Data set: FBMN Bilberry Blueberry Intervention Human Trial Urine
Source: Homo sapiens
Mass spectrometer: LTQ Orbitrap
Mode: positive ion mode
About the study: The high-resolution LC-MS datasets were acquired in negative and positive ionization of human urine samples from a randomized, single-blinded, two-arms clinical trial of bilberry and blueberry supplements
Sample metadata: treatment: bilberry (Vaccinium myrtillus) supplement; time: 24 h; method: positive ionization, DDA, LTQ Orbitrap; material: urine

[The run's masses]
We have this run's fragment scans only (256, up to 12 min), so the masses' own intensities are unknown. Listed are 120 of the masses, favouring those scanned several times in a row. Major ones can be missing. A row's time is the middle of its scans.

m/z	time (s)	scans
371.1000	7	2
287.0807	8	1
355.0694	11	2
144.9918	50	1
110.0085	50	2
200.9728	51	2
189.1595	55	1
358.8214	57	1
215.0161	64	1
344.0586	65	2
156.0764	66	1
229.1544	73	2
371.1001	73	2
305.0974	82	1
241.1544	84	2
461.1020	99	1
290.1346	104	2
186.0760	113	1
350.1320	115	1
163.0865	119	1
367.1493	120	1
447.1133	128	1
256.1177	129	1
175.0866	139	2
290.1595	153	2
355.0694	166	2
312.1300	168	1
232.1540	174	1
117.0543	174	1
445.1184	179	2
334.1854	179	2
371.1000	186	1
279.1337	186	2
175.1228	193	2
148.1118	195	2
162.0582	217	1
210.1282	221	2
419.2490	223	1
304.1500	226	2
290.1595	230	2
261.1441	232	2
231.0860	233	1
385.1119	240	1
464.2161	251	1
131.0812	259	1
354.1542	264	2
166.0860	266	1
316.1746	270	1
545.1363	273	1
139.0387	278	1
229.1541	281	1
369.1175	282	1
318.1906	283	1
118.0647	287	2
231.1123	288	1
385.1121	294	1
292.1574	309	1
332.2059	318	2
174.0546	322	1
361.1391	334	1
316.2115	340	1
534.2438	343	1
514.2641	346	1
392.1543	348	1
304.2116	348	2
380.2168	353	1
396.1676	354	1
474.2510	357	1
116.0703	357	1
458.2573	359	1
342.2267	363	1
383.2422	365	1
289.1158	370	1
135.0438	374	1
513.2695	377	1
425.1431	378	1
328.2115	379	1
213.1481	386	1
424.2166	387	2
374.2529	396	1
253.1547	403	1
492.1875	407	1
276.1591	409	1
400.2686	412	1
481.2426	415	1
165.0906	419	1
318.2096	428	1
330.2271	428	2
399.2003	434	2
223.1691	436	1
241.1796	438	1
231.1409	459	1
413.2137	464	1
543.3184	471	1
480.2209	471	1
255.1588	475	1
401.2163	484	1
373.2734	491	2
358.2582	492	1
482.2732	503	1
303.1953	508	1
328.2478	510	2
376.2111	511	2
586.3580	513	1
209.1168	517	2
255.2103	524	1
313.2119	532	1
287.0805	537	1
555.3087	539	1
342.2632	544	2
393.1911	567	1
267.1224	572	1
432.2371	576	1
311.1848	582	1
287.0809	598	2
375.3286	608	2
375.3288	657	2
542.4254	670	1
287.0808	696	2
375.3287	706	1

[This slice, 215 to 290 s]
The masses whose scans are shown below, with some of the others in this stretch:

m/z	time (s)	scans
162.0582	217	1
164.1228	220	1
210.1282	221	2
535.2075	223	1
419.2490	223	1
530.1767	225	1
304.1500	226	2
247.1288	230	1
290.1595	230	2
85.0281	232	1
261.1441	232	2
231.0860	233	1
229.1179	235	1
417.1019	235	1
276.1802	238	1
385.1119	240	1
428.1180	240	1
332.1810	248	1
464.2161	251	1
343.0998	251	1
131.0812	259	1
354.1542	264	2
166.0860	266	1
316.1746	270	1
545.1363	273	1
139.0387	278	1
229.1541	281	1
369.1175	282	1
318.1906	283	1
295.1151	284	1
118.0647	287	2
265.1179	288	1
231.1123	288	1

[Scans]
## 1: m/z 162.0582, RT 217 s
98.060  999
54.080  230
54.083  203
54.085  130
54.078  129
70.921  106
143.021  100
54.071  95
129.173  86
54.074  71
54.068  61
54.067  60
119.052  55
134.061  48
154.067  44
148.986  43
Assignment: Ion C6H12NO2S+, likely [M+H]+ of C6H11NO2S; structure open.
Fragment ions:
- 98.060 C5H8NO+ (loss of CH4OS)
- 119.052 C5H11OS+ (loss of HNCO)

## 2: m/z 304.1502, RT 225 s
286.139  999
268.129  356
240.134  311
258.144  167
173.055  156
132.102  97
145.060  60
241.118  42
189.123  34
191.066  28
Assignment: Ion C12H22N3O6+, likely [M+H]+ of C12H21N3O6; structure open.
Fragment ions:
- 132.102 C6H14NO2+
- 145.060 C5H9N2O3+
- 173.055 C6H9N2O4+
- 240.134 C11H18N3O3+ (loss of CH2O2 + H2O)
- 241.118 C11H17N2O4+ (loss of CH5NO2)
- 258.144 C11H20N3O4+ (loss of CH2O2)
- 268.129 C12H18N3O4+ (loss of 2 H2O)
- 286.139 C12H20N3O5+ (loss of H2O)

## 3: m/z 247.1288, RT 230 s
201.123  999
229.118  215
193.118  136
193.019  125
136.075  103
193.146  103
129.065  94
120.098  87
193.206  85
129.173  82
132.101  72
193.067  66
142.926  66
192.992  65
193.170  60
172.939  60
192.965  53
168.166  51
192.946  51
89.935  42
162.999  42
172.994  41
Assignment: Ion C10H19N2O5+, likely [M+H]+ of C10H18N2O5; structure open. Class: Carboxylic acids and derivatives.
Fragment ions:
- 129.065 C5H9N2O2+
- 132.101 C6H14NO2+
- 136.075 C8H10NO+
- 193.118 C7H17N2O4+ (loss of C3H2O)
- 201.123 C9H17N2O3+ (loss of CH2O2)
- 229.118 C10H17N2O4+ (loss of H2O)

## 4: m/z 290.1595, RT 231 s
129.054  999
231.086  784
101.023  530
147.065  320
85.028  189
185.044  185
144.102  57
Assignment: Ion formula C13H24NO6+; adduct and structure open.
Fragment ions:
- 85.028 C4H5O2+
- 101.023 C4H5O3+
- 129.054 C6H9O3+
- 144.102 C7H14NO2+
- 147.065 C6H11O4+
- 231.086 C10H15O6+ (loss of C3H9N)

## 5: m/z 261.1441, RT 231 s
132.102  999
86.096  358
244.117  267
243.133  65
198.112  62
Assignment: [M+H]+ of C11H20N2O5. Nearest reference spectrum gamma-Glutamylleucine, CC(C)CC(NC(=O)CCC(N)C(=O)O)C(=O)O; the fit is partial, so an isomer is as likely. Belongs to Carboxylic acids and derivatives.
Fragment ions:
- 86.096 C5H12N+
- 132.102 C6H14NO2+
- 198.112 C10H16NO3+ (loss of CH5NO2)
- 243.133 C11H19N2O4+ (loss of H2O)
- 244.117 C11H18NO5+ (loss of NH3)

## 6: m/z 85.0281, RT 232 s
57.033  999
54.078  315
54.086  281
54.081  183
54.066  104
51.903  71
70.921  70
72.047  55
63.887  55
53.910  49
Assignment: Ion formula C4H5O2+; adduct and structure open. May be an in-source fragment.

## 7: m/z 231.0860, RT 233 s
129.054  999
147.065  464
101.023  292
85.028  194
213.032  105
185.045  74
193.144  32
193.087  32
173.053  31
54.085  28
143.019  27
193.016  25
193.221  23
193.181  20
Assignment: Ion C10H15O6+, likely [M+H]+ of C10H14O6; structure open.
Fragment ions:
- 85.028 C4H5O2+
- 101.023 C4H5O3+
- 129.054 C6H9O3+
- 147.065 C6H11O4+ (loss of C4H4O2)
- 185.045 C8H9O5+ (loss of C2H6O)

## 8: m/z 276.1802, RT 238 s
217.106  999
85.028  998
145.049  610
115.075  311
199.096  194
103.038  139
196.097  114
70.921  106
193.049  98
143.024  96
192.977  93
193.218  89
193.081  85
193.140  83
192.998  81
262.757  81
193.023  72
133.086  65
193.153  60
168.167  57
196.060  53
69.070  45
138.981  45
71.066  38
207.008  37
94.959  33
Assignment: Likely the lipid CAR 6:0;O (C13H25NO5, [M+H]+).
Fragment ions:
- 69.070 C5H9+
- 85.028 C4H5O2+
- 103.038 C4H7O3+
- 115.075 C6H11O2+
- 133.086 C6H13O3+
- 145.049 C6H9O4+
- 196.097 C10H14NO3+
- 199.096 C10H15O4+
- 217.106 C10H17O5+ (loss of C3H9N)

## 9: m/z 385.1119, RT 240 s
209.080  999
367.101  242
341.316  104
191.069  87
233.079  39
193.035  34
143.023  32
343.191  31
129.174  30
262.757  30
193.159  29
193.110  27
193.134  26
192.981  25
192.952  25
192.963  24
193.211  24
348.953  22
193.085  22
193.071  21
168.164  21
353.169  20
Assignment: Ion C17H21O10+, likely [M+H]+ of C17H20O10; structure open.
Fragment ions:
- 191.069 C11H11O3+
- 209.080 C11H13O4+
- 367.101 C17H19O9+ (loss of H2O)

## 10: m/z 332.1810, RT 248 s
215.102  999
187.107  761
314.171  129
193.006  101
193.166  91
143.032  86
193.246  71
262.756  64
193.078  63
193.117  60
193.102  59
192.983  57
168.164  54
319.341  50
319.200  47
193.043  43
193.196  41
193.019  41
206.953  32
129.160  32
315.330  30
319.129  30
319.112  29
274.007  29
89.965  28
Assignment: Ion formula C14H26N3O6+; adduct and structure open. A better scan would help confirm this.
Fragment ions:
- 187.107 C8H15N2O3+
- 193.117 C7H17N2O4+
- 215.102 C9H15N2O4+
- 314.171 C14H24N3O5+ (loss of H2O)

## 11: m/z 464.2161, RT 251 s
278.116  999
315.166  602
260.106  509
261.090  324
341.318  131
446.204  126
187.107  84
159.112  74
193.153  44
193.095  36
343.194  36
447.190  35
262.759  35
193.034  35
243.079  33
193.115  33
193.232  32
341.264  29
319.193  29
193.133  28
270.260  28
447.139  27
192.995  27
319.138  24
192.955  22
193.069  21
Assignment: Ion C18H34N5O7S+, likely [M+H]+ of C18H33N5O7S; structure open.
Fragment ions:
- 159.112 C7H15N2O2+
- 187.107 C8H15N2O3+
- 193.153 C8H21N2O3+
- 260.106 C10H18N3O3S+
- 261.090 C10H17N2O4S+
- 278.116 C10H20N3O4S+
- 315.166 C13H23N4O5+
- 446.204 C18H32N5O6S+ (loss of H2O)

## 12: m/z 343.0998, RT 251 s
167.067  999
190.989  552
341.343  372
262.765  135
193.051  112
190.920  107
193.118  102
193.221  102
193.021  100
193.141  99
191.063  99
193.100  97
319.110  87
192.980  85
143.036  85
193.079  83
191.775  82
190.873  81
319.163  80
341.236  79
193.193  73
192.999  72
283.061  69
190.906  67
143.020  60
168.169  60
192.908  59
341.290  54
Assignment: Tentative composition C13H20NaO9+. This ion alone may not settle the call. Some main peaks are unassigned, so the spectrum may be mixed.

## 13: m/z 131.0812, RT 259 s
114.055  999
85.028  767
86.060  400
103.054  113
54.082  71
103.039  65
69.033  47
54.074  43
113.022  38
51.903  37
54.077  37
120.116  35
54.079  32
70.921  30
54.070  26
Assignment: Ion C5H11N2O2+, likely [M+H]+ of C5H10N2O2; structure open.
Fragment ions:
- 69.033 C4H5O+ (loss of CH6N2O)
- 85.028 C4H5O2+ (loss of CH6N2)
- 86.060 C4H8NO+ (loss of CH3NO)
- 114.055 C5H8NO2+ (loss of NH3)

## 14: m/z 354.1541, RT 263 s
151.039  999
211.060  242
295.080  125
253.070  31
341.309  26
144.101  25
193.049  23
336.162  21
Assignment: Ion formula C17H24NO7+; adduct and structure open.
Fragment ions:
- 151.039 C8H7O3+
- 211.060 C10H11O5+
- 295.080 C14H15O7+ (loss of C3H9N)

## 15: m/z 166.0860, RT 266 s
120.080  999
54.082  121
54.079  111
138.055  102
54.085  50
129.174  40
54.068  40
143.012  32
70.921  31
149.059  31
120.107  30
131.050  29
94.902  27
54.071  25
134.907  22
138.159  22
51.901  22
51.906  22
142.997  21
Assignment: Ion formula C9H12NO2+; adduct and structure open.
Fragment ions:
- 120.080 C8H10N+ (loss of CH2O2)
- 138.055 C7H8NO2+ (loss of C2H4)

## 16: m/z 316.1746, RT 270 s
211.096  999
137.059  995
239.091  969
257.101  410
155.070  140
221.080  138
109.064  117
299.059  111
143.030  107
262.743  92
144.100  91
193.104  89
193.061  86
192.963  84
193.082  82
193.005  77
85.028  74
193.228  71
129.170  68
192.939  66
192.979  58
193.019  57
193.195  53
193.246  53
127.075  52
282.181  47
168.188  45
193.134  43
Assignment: Tentative composition C15H26NO6+.
Fragment ions:
- 85.028 C4H5O2+
- 109.064 C7H9O+
- 127.075 C7H11O2+
- 137.059 C8H9O2+
- 155.070 C8H11O3+
- 211.096 C11H15O4+
- 221.080 C12H13O4+
- 239.091 C12H15O5+
- 257.101 C12H17O6+ (loss of C3H9N)

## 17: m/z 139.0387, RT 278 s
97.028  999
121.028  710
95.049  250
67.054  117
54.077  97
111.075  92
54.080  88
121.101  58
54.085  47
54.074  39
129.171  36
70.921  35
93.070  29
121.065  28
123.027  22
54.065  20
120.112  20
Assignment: Ion formula C7H7O3+; adduct and structure open. A better scan would help confirm this.
Fragment ions:
- 67.054 C5H7+ (loss of C2O3)
- 95.049 C6H7O+ (loss of CO2)
- 97.028 C5H5O2+ (loss of C2H2O)
- 121.028 C7H5O2+ (loss of H2O)

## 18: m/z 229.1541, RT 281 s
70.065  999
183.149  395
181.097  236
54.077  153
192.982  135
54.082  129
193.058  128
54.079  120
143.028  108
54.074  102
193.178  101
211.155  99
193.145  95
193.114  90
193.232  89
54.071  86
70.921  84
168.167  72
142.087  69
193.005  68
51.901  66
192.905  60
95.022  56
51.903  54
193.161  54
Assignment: Ion C11H21N2O3+, likely [M+H]+ of C11H20N2O3; structure open. Class: Carboxylic acids and derivatives.
Fragment ions:
- 70.065 C4H8N+
- 142.087 C7H12NO2+ (loss of C4H9NO)
- 181.097 C9H13N2O2+
- 183.149 C10H19N2O+ (loss of CH2O2)

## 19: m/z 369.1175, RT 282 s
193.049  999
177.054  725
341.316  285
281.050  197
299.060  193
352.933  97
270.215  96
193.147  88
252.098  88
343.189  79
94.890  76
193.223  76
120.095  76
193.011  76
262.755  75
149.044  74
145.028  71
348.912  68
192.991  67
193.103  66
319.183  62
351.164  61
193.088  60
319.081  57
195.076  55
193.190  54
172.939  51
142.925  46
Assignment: Tentative formulas, best first: C17H21O9+, score 0.44. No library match.

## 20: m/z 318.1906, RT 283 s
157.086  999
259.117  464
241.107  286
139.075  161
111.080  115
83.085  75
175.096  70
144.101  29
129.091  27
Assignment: Ion formula C15H28NO6+; adduct and structure open. Class: Fatty Acyls.
Fragment ions:
- 83.085 C6H11+
- 111.080 C7H11O+
- 139.075 C8H11O2+
- 157.086 C8H13O3+
- 175.096 C8H15O4+
- 241.107 C12H17O5+
- 259.117 C12H19O6+ (loss of C3H9N)

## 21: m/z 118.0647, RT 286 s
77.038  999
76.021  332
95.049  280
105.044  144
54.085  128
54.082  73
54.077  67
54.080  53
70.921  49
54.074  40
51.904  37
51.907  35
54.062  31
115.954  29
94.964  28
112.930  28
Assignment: Tentative composition C8H8N+.
Fragment ions:
- 77.038 C6H5+ (loss of C2H3N)

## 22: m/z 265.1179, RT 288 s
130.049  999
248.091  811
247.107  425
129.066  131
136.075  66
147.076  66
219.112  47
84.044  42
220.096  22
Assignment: Formula C13H16N2O4, ion [M+H]+. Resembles Phenylacetylglutamine (NC(=O)CCC(NC(=O)Cc1ccccc1)C(=O)O) but not peak for peak; possibly an isomer. Class: Carboxylic acids and derivatives.
Fragment ions:
- 84.044 C4H6NO+
- 129.066 C5H9N2O2+
- 130.049 C5H8NO3+
- 136.075 C8H10NO+
- 147.076 C5H11N2O3+
- 247.107 C13H15N2O3+ (loss of H2O)
- 248.091 C13H14NO4+ (loss of NH3)

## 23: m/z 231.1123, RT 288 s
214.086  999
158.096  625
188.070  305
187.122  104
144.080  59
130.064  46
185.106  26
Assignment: [M+H]+, C13H14N2O2, CC1NC(C(=O)O)Cc2c1[nH]c1ccccc21, Tetrahydroharman-3-carboxylic acid [level 2] Isomers are not excluded. Class: Alkaloids and derivatives > Harmala alkaloids.
Fragment ions:
- 130.064 C9H8N+ indolylmethyl (quinolinium)
- 144.080 C10H10N+ (loss of C3H5NO2)
- 158.096 C11H12N+ (loss of C2H3NO2)
- 185.106 C12H13N2+ (loss of CH2O2)
- 187.122 C12H15N2+ (loss of CO2)
- 188.070 C11H10NO2+ (loss of C2H5N)
- 214.086 C13H12NO2+ (loss of NH3)

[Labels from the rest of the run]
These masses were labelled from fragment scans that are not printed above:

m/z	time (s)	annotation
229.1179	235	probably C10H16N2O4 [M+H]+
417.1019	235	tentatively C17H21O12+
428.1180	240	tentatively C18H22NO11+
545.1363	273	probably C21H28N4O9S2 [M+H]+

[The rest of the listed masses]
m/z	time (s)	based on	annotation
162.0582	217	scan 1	probably C6H11NO2S [M+H]+
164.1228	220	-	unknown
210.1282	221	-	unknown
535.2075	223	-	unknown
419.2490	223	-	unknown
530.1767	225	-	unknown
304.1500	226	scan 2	probably C12H21N3O6 [M+H]+
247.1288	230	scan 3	probably C10H18N2O5 [M+H]+
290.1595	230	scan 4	C13H24NO6+
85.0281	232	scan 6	probably C4H5O2+
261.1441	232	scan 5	tentatively gamma-Glutamylleucine or an isomer, C11H20N2O5 [M+H]+
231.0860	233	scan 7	probably C10H14O6 [M+H]+
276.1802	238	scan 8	likely CAR 6:0;O, C13H25NO5 [M+H]+
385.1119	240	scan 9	probably C17H20O10 [M+H]+
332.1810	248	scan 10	probably C14H26N3O6+
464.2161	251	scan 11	probably C18H33N5O7S [M+H]+
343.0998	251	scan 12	tentatively C13H20NaO9+ (the spectrum may be mixed)
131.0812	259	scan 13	probably C5H10N2O2 [M+H]+
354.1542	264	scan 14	C17H24NO7+
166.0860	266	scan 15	C9H12NO2+
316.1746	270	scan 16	tentatively C15H26NO6+
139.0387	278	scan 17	probably C7H7O3+
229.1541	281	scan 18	probably C11H20N2O3 [M+H]+
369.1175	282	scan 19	unknown
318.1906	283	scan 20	C15H28NO6+
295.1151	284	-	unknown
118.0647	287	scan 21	tentatively C8H8N+
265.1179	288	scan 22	tentatively Phenylacetylglutamine or an isomer, C13H16N2O4 [M+H]+
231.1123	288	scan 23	putatively Tetrahydroharman-3-carboxylic acid, C13H14N2O2 [M+H]+